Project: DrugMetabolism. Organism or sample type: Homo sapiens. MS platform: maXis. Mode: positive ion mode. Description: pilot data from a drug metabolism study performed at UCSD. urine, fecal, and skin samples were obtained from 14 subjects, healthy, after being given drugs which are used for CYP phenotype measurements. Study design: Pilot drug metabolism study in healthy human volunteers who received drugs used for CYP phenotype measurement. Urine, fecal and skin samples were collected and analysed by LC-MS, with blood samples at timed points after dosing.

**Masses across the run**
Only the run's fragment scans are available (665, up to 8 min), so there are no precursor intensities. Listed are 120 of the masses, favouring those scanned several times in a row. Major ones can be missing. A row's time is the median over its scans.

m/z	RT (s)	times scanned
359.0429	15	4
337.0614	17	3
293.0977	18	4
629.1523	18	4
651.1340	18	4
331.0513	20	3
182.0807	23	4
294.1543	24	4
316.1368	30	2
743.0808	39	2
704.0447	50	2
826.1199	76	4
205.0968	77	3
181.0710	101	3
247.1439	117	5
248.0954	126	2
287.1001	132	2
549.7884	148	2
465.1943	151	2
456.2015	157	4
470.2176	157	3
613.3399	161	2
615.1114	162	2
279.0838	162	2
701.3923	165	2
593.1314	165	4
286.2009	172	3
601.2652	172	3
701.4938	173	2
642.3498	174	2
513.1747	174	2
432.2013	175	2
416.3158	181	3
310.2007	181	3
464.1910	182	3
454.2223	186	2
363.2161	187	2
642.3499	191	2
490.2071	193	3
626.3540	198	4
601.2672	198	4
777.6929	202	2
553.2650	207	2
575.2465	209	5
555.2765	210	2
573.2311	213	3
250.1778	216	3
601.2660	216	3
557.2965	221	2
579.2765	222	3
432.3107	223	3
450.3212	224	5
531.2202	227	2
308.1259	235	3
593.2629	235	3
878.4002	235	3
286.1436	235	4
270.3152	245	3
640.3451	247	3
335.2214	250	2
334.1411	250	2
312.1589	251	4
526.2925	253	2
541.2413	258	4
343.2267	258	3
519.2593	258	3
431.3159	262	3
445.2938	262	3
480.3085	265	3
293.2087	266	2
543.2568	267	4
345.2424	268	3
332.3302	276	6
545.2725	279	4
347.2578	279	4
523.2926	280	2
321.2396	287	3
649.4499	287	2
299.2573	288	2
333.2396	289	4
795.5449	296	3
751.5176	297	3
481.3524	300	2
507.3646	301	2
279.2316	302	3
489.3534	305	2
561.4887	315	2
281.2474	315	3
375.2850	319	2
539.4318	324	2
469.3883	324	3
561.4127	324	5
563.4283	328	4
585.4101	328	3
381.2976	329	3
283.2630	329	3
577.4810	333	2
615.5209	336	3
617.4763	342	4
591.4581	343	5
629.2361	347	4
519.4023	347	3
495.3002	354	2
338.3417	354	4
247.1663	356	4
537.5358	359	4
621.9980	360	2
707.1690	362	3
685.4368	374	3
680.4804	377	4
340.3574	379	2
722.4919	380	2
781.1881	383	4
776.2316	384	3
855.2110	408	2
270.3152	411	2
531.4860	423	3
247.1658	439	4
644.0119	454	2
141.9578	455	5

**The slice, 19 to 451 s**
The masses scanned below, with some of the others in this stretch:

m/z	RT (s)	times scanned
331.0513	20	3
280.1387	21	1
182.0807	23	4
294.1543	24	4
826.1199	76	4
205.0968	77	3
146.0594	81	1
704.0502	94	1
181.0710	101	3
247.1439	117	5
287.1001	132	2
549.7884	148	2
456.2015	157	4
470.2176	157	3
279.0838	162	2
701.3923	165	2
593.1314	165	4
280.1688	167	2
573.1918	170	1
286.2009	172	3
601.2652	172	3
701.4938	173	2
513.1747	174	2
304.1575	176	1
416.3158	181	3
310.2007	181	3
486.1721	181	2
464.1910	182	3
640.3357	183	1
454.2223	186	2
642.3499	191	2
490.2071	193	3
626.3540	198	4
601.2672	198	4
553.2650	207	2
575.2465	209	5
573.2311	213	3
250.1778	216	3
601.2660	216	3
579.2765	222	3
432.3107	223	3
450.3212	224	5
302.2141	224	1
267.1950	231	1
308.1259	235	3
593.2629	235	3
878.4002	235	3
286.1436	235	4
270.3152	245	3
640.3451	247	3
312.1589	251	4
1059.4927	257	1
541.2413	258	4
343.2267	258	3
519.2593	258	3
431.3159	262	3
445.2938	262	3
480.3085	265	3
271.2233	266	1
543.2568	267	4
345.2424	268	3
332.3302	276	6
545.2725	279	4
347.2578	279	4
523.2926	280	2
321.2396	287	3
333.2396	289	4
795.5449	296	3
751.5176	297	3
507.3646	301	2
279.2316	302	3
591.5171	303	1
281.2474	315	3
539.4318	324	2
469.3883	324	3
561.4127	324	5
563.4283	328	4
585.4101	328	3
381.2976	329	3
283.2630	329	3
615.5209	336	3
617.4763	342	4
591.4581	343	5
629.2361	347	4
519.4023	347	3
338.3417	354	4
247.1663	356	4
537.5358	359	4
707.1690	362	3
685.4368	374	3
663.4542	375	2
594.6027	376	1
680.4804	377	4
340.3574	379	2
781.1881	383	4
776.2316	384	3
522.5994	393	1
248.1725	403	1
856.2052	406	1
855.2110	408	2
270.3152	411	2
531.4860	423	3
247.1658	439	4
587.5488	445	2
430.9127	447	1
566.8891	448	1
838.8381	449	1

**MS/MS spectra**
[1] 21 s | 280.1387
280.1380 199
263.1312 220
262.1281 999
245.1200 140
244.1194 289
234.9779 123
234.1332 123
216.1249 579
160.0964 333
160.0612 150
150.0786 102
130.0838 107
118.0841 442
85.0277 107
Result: Likely formula C11H21NO7 ([M+H]+, ion C11H22NO7+). Confidence 0.95. Likely class: Carboxylic acids and derivatives.
Peaks: 85.0277 C4H5O2+ | 118.0841 C5H12NO2+ | 160.0612 C6H10NO4+ | 160.0964 C7H14NO3+ | 234.1332 C10H20NO5+ loss of CH2O2 | 244.1194 C11H18NO5+ loss of 2 H2O | 262.1281 C11H20NO6+ loss of H2O | 280.1380 C11H22NO7+ (precursor)
Possible structures for C11H21NO7 [M+H]+ (probability): CC(C)C(NC(C=O)C(O)C(O)C(O)CO)C(=O)O, p=18% | CC(C)C(NC1OC(CO)C(O)C(O)C1O)C(=O)O, p=17% | N-(1-deoxy-fructopyranos-1-yl)-valine betaine, CC(C)C(NCC1(O)OCC(O)C(O)C1O)C(=O)O, p=4% | N-(1-Deoxy-1-fructosyl)valine, CC(C)C(NCC1(O)OC(CO)C(O)C1O)C(=O)O, p=3% | something else, p=58%

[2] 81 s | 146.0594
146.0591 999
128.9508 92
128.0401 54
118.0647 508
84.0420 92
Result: Composition C9H8NO+; not identified further. Confidence 0.96.
Peaks: 118.0647 C8H8N+ loss of CO | 146.0591 C9H8NO+ (precursor)

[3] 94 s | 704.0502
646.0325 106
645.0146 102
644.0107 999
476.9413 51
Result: C19H22ClF3N3O20+ fits the precursor's mass; [M+H]+ of C19H21ClF3N3O20. Structure not assigned.
Peaks: 644.0107 C18H18ClF3NO19+ loss of CH4N2O | 646.0325 C17H20ClF3N3O18+ loss of C2H2O2

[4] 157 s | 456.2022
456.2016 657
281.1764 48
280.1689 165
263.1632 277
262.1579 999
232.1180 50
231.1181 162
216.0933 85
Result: Tentatively CNCCC=C1c2ccccc2CC(OC2OC(C(=O)O)C(O)C(O)C2O)c2ccccc21 or a related isomer (C25H29NO7, [M+H]+). Confidence 0.66.
Peaks: 231.1181 C18H15+ | 232.1180 C10H18NO5+ | 262.1579 C19H20N+ | 280.1689 C19H22NO+ | 456.2016 C25H30NO7+ (precursor)

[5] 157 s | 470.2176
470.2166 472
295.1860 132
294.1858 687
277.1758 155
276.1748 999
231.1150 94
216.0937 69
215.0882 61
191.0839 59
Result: Likely formula C26H31NO7 ([M+H]+, ion C26H32NO7+). Confidence 0.90.
Peaks: 191.0839 C15H11+ | 231.1150 C18H15+ | 276.1748 C20H22N+ | 294.1858 C20H24NO+ | 470.2166 C26H32NO7+ (precursor)
Possible structures for C26H31NO7 [M+H]+ (probability): CN(C)CCC=C1c2ccccc2CC(OC2OC(C(=O)O)C(O)C(O)C2O)c2ccccc21 (in silico), p=18% | C[N+](C)(CCC=C1c2ccccc2CC(O)c2ccccc21)C1OC(C(=O)[O-])C(O)C(O)C1O, p=9% | something else, p=73%

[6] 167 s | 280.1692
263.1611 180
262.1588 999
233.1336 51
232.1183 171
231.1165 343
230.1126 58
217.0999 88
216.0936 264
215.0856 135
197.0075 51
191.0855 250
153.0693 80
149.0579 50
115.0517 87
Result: Likely E-10-Hydroxynortriptyline, CNCCC=C1c2ccccc2CC(O)c2ccccc21 (C19H21NO, [M+H]+). Confidence 0.74. Likely class: Dibenzocycloheptenes.
Peaks: 153.0693 C12H9+ | 191.0855 C15H11+ loss of C4H11NO | 231.1165 C18H15+ | 233.1336 C18H17+ loss of CH5NO | 262.1588 C19H20N+ loss of H2O
Possible structures for C19H21NO [M+H]+ (probability): E-10-Hydroxynortriptyline, CNCCC=C1c2ccccc2CC(O)c2ccccc21, p=74% | something else, p=26%

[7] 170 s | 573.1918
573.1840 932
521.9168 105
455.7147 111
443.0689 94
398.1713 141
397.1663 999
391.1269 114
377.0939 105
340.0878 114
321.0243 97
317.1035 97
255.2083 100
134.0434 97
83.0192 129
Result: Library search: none. Formula candidates: C24H33N2O14+, score 0.09.

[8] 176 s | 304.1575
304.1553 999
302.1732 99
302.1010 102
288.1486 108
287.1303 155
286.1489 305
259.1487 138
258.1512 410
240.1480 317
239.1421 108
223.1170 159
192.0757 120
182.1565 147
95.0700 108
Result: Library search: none. No confident formula. Losses from the precursor: NH3 to 287.1303, CH2O2 to 258.1512.

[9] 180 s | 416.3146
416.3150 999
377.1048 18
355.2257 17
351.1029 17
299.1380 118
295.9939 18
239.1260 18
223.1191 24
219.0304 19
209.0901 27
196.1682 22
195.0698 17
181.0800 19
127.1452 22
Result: Ion formula probably C26H42NO3+. A better scan would help confirm this.

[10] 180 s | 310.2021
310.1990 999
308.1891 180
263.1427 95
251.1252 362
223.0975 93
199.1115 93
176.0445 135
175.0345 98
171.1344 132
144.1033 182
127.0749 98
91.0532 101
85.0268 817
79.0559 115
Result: [M+H]+ of CAR 10:3, C17H27NO4 (rule-based lipid annotation). The chain is known only by its carbons and double bonds.
Peaks: 85.0268 C4H5O2+ | 91.0532 C7H7+ | 127.0749 C7H11O2+ | 199.1115 C14H15O+ | 223.0975 C12H15O4+ loss of C5H13N | 251.1252 C14H19O4+ loss of C3H9N | 310.1990 C17H28NO4+ (precursor)

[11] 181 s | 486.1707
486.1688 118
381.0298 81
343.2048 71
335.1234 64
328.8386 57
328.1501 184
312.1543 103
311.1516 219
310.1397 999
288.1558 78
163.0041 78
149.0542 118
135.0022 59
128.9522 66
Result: Likely formula C23H29NO9 ([M+Na]+, ion C23H29NNaO9+). Confidence 0.92. Likely class: Organooxygen compounds. This ion alone may not settle the call.
Peaks: 310.1397 C17H21NNaO3+ | 486.1688 C23H29NNaO9+ (precursor)

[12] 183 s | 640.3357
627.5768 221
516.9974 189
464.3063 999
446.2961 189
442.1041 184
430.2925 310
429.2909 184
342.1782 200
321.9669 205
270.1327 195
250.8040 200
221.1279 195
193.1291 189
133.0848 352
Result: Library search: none. Formula candidates: C36H51NO7P+, score 0.14. Losses from the precursor: C6H8O6 to 464.3063.

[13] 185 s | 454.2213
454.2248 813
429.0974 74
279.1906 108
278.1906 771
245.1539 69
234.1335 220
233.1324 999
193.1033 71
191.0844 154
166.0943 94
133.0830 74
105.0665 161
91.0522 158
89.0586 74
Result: Likely formula C26H31NO6 ([M+H]+, ion C26H32NO6+). Confidence 0.70.
Peaks: 91.0522 C7H7+ | 191.0844 C15H11+ | 233.1324 C18H17+ | 245.1539 C16H21O2+ | 278.1906 C20H24N+ | 454.2248 C26H32NO6+ (precursor)
Possible structures for C26H31NO6 [M+H]+ (probability): C[N+](C)(CCC=C1c2ccccc2CCc2ccccc21)C1OC(C(=O)[O-])C(O)C(O)C1O, p=39% | something else, p=61%

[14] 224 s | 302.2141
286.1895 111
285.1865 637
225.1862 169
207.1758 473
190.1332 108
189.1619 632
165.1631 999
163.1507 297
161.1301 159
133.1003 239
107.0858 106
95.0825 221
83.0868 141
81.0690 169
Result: Composition C16H32NO2S+; not identified further. Confidence 0.97.
Peaks: 81.0690 C6H9+ | 83.0868 C6H11+ | 107.0858 C8H11+ | 133.1003 C10H13+ | 165.1631 C12H21+ | 189.1619 C14H21+ | 207.1758 C14H23O+ | 225.1862 C14H25O2+ loss of C2H7NS | 285.1865 C16H29O2S+ loss of NH3

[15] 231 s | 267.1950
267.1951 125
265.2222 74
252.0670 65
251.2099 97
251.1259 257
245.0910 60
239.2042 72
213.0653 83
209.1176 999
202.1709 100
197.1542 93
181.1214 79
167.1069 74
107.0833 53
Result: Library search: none. Formula candidates: C16H27O3+, score 0.42.

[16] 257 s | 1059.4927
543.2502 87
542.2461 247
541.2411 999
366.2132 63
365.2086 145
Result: Ion formula probably C56H76NaO18+. Some main peaks are unassigned, so the spectrum may be mixed.

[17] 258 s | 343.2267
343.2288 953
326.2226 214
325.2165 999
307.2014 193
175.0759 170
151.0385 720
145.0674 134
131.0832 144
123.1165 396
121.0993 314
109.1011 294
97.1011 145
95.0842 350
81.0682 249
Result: Composition C22H31O3+; not identified further. Confidence 1.00.
Peaks: 81.0682 C6H9+ | 95.0842 C7H11+ | 97.1011 C7H13+ | 109.1011 C8H13+ | 121.0993 C9H13+ | 123.1165 C9H15+ | 151.0385 C8H7O3+ | 175.0759 C11H11O2+ | 307.2014 C22H27O+ loss of 2 H2O | 325.2165 C22H29O2+ loss of H2O | 343.2288 C22H31O3+ (precursor)

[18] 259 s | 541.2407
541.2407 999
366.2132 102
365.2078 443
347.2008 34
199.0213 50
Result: Likely formula C28H38O9 ([M+Na]+, ion C28H38NaO9+). Confidence 0.97.
Peaks: 365.2078 C22H30NaO3+ | 541.2407 C28H38NaO9+ (precursor)

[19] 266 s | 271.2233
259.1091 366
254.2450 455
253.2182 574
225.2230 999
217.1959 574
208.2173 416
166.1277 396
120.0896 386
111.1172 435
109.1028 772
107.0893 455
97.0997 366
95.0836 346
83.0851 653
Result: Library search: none. No confident formula. Small ions: 111.1172 C8H15+, 97.0997 C7H13+.

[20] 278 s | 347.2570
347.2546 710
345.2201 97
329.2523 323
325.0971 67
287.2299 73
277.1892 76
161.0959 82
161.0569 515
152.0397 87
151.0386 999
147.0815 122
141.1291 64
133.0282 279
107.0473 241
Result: Likely formula C22H34O3 ([M+H]+, ion C22H35O3+). A better scan would help confirm this. Confidence 0.84.
Peaks: 107.0473 C7H7O+ | 133.0282 C8H5O2+ | 147.0815 C10H11O+ | 151.0386 C8H7O3+ | 161.0959 C11H13O+ | 347.2546 C22H35O3+ (precursor)
Possible structures for C22H34O3 [M+H]+ (probability): Ginkgolic acid, CCCCCCC=CCCCCCCCc1cccc(O)c1C(=O)O, p=16% | 2-hydroxy-6-pentadec-2-enylbenzoic acid, CCCCCCCCCCCCC=CCc1cccc(O)c1C(=O)O, p=4% | 6-((Z)-pentadec-10-en-1-yl)salicylic acid, CCCCC=CCCCCCCCCCc1cccc(O)c1C(=O)O, p=3% | something else, p=77%

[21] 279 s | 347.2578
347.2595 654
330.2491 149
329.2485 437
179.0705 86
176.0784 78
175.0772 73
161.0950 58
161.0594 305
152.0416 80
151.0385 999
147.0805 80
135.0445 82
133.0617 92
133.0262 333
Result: Formula C22H34O3, ion [M+H]+. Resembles Ginkgolic acid (CCCCCCC=CCCCCCCCc1cccc(O)c1C(=O)O) but not peak for peak; possibly an isomer. Chain isomers are possible. Class: Benzenoids / Benzene and substituted derivatives.
Peaks: 133.0262 C8H5O2+ | 135.0445 C8H7O2+ | 147.0805 C10H11O+ | 151.0385 C8H7O3+ | 161.0594 C10H9O2+ | 161.0950 C11H13O+ | 179.0705 C10H11O3+ | 329.2485 C22H33O2+ loss of H2O | 347.2595 C22H35O3+ (precursor)

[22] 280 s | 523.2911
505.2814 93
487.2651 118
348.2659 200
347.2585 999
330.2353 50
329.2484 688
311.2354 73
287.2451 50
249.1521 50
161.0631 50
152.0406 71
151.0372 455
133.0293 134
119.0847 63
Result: Likely formula C28H42O9 ([M+H]+, ion C28H43O9+). This ion alone may not settle the call. Confidence 0.73.
Peaks: 119.0847 C9H11+ | 133.0293 C8H5O2+ | 151.0372 C8H7O3+ | 311.2354 C22H31O+ | 329.2484 C22H33O2+ | 347.2585 C22H35O3+ | 487.2651 C28H39O7+ loss of 2 H2O | 505.2814 C28H41O8+ loss of H2O

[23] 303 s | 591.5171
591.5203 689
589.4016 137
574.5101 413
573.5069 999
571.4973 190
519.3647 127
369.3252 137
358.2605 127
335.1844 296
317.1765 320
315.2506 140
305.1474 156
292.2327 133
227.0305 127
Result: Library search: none. Formula candidates: C35H67N4O3+, score 0.10. Losses from the precursor: H2O to 573.5069.

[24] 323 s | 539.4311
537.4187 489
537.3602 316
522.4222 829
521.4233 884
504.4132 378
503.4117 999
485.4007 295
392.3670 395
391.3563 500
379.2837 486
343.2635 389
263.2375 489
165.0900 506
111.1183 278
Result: Ion formula probably C32H59O6+. Confidence 0.53.
Peaks: 165.0900 C10H13O2+ | 263.2375 C18H31O+ | 379.2837 C23H39O4+ | 391.3563 C26H47O2+ | 485.4007 C32H53O3+ loss of 3 H2O | 503.4117 C32H55O4+ loss of 2 H2O | 521.4233 C32H57O5+ loss of H2O

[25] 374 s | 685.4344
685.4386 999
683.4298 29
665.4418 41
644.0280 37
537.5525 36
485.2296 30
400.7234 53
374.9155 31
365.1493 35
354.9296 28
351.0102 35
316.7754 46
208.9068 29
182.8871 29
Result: Composition C42H63NaO4P+; not identified further. This ion alone may not settle the call.

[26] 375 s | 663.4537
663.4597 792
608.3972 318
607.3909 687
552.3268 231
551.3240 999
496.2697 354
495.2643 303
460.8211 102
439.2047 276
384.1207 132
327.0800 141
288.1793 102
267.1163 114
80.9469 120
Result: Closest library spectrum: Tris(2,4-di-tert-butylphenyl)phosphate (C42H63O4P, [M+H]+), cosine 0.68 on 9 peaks; too weak to name it. No confident formula. Losses from the precursor: C4H8 to 607.3909.

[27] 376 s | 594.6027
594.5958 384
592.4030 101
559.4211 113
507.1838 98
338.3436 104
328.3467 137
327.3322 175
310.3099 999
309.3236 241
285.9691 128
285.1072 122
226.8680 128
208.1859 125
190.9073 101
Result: Ion formula probably C38H77N2O2+. The selected precursor is its M+1 isotope peak. Confidence 0.60.

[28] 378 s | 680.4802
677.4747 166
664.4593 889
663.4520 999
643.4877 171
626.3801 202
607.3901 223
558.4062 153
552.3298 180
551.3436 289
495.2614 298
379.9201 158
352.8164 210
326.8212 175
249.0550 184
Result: Ion formula probably C42H67NO4P+. A better scan would help confirm this.

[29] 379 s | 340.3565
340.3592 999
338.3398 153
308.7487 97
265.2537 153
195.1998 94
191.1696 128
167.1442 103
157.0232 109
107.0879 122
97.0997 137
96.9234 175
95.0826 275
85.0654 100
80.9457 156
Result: Ion formula probably C22H46NO+. A better scan would help confirm this.

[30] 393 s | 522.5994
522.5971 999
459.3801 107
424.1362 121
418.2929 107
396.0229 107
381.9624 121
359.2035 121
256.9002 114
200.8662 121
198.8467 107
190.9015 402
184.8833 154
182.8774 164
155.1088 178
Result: Ion formula probably C36H76N+. A better scan would help confirm this. Some main peaks are unassigned, so the spectrum may be mixed.

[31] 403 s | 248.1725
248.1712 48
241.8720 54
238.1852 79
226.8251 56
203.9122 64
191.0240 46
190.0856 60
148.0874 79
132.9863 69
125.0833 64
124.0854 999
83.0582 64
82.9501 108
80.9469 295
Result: Ion formula probably C12H19N6+. The selected precursor is its M+1 isotope peak. Confidence 0.51.

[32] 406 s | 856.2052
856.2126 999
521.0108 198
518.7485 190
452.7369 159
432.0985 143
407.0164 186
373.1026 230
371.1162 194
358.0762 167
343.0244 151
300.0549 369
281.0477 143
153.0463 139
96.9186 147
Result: Ion formula probably C42H40NaO18+. The selected precursor is its M+1 isotope peak. Confidence 0.58.

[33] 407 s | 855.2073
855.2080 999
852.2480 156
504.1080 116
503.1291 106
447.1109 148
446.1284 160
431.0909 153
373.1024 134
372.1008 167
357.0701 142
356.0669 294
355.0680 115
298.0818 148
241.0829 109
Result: Ion formula probably C42H40NaO18+. A better scan would help confirm this. Confidence 0.74.

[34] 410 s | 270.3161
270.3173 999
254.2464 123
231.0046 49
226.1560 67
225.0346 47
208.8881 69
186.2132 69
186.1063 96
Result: Ion formula probably C18H40N+. A better scan would help confirm this.

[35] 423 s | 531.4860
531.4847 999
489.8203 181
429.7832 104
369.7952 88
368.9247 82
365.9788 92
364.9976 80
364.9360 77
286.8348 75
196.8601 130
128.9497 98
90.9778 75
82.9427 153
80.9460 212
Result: Composition C32H64N2NaO2+; not identified further. This ion alone may not settle the call.

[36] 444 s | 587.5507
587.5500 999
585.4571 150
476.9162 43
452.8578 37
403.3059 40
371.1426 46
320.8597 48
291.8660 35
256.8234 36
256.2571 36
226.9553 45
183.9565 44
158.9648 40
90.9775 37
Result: Composition C36H72N2NaO2+; not identified further. This ion alone may not settle the call.

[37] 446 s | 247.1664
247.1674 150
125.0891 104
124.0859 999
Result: Ion formula probably C12H19N6+. Confidence 0.74.
Peaks: 124.0859 C6H10N3+ | 247.1674 C12H19N6+ (precursor)

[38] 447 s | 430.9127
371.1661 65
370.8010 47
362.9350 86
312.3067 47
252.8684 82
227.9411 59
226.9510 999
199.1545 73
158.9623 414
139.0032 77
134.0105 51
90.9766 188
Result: Reads as salt cluster ion. Confidence 0.80.

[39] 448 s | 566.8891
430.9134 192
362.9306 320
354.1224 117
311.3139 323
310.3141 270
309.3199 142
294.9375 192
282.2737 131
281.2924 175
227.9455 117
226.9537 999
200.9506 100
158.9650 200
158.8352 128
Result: Reads as salt cluster ion. A better scan would help confirm this. Confidence 0.75.

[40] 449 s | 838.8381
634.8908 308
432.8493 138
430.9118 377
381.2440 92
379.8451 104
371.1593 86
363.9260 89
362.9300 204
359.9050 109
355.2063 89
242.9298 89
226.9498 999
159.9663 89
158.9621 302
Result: Reads as salt cluster ion. A better scan would help confirm this. Confidence 0.70.

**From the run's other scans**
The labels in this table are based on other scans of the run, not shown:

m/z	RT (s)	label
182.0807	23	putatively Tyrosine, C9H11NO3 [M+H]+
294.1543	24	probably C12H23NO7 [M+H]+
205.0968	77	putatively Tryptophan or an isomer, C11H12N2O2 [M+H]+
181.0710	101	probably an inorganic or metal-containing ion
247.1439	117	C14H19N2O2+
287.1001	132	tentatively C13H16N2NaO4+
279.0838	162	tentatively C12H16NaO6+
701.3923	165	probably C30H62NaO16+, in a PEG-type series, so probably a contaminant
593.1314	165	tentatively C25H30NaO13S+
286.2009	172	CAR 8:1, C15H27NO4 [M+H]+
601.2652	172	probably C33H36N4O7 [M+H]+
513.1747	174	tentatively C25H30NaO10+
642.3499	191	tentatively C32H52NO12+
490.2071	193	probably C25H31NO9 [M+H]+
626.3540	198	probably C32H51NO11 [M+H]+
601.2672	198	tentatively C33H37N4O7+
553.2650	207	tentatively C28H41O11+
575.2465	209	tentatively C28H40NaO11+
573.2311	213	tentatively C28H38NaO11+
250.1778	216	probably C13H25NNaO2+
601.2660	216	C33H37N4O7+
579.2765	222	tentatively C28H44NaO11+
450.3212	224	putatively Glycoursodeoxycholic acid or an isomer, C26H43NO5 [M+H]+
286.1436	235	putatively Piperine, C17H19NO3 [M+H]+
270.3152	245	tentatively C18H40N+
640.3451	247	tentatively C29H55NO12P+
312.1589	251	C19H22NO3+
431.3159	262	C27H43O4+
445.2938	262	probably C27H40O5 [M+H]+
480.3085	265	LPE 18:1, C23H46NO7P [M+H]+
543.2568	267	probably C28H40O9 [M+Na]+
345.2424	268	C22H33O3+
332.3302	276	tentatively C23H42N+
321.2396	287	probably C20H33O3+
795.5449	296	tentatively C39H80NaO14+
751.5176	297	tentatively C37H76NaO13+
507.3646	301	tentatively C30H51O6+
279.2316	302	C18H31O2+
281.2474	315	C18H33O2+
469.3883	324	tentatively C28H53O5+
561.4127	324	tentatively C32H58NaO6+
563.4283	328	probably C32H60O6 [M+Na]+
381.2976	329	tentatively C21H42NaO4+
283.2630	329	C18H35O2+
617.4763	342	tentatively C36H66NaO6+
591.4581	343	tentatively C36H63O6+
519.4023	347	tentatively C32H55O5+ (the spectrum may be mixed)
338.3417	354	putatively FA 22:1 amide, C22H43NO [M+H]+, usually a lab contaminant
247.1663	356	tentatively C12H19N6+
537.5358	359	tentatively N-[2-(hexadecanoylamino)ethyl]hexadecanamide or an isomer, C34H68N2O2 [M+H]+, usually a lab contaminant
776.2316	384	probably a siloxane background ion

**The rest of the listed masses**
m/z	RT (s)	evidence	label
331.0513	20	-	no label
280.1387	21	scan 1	probably C11H21NO7 [M+H]+
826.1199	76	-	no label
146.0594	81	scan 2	C9H8NO+
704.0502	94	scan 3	probably C19H21ClF3N3O20 [M+H]+
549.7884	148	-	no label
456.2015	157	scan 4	tentatively CNCCC=C1c2ccccc2CC(OC2OC(C(=O)O)C(O)C(O)C2O)c2ccccc21 or an isomer, C25H29NO7 [M+H]+
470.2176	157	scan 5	probably C26H31NO7 [M+H]+
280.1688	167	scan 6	likely E-10-Hydroxynortriptyline, C19H21NO [M+H]+
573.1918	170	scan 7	no label
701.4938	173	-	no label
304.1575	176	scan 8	no label
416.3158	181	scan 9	tentatively C26H42NO3+
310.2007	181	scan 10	CAR 10:3, C17H27NO4 [M+H]+
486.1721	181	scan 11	probably C23H29NO9 [M+Na]+
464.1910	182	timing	probably [M+H]+ of the molecule that gives 486.1721 (C23H29NO9)
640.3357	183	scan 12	no label
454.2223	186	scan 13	probably C26H31NO6 [M+H]+
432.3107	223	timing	probably [M+H-H2O]+ of the molecule that gives 450.3212 (putatively Glycoursodeoxycholic acid or an isomer)
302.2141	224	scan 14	C16H32NO2S+
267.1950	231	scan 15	no label
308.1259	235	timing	probably [M+Na]+ of the molecule that gives 286.1436 (putatively Piperine)
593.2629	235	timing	probably [2M+Na]+ of the molecule that gives 286.1436 (putatively Piperine)
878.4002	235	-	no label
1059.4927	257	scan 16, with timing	probably [2M+Na]+ of the molecule that gives 541.2413 (C28H38O9)
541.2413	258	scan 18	probably C28H38O9 [M+Na]+
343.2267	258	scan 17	C22H31O3+
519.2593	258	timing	probably [M+H]+ of the molecule that gives 541.2413 (C28H38O9)
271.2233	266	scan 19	no label
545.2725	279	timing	probably [M+Na]+ of the molecule that gives 523.2926 (C28H42O9)
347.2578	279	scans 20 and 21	tentatively Ginkgolic acid or an isomer, C22H34O3 [M+H]+
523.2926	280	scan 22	probably C28H42O9 [M+H]+
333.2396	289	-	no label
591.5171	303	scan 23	no label
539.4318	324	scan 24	tentatively C32H59O6+
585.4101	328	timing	probably [M+2Na-H]+ of the molecule that gives 563.4283 (C32H60O6)
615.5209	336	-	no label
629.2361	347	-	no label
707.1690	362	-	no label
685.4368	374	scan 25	probably C42H63NaO4P+
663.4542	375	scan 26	no label
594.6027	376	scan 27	perhaps an isotope peak of C38H77N2O2+
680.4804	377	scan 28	tentatively C42H67NO4P+
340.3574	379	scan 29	tentatively C22H46NO+
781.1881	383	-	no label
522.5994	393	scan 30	tentatively C36H76N+ (the spectrum may be mixed)
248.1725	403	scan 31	perhaps an isotope peak of C12H19N6+
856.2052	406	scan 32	perhaps an isotope peak of C42H40NaO18+
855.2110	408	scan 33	tentatively C42H40NaO18+
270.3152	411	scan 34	tentatively C18H40N+
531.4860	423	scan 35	probably C32H64N2NaO2+
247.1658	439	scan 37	tentatively C12H19N6+
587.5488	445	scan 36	probably C36H72N2NaO2+
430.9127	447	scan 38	probably a salt cluster ion
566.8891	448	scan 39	probably a salt cluster ion
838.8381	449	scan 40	probably a salt cluster ion

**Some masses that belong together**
- At 181 s, 2 masses probably come from one molecule, C23H29NO9: 486.1721 [M+Na]+ and 464.1910 [M+H]+.
- At 224 s, 2 masses probably come from one molecule, putatively Glycoursodeoxycholic acid or an isomer (C26H43NO5): 450.3212 [M+H]+ and 432.3107 [M+H-H2O]+.
- At 235 s, 3 masses probably come from one molecule, putatively Piperine (C17H19NO3): 286.1436 [M+H]+, 308.1259 [M+Na]+ and 593.2629 [2M+Na]+.
- At 258 s, 3 masses probably come from one molecule, C28H38O9: 541.2413 [M+Na]+, 519.2593 [M+H]+ and 1059.4927 [2M+Na]+.
- At 280 s, 2 masses probably come from one molecule, C28H42O9: 523.2926 [M+H]+ and 545.2725 [M+Na]+.
- At 328 s, 2 masses probably come from one molecule, C32H60O6: 563.4283 [M+Na]+ and 585.4101 [M+2Na-H]+.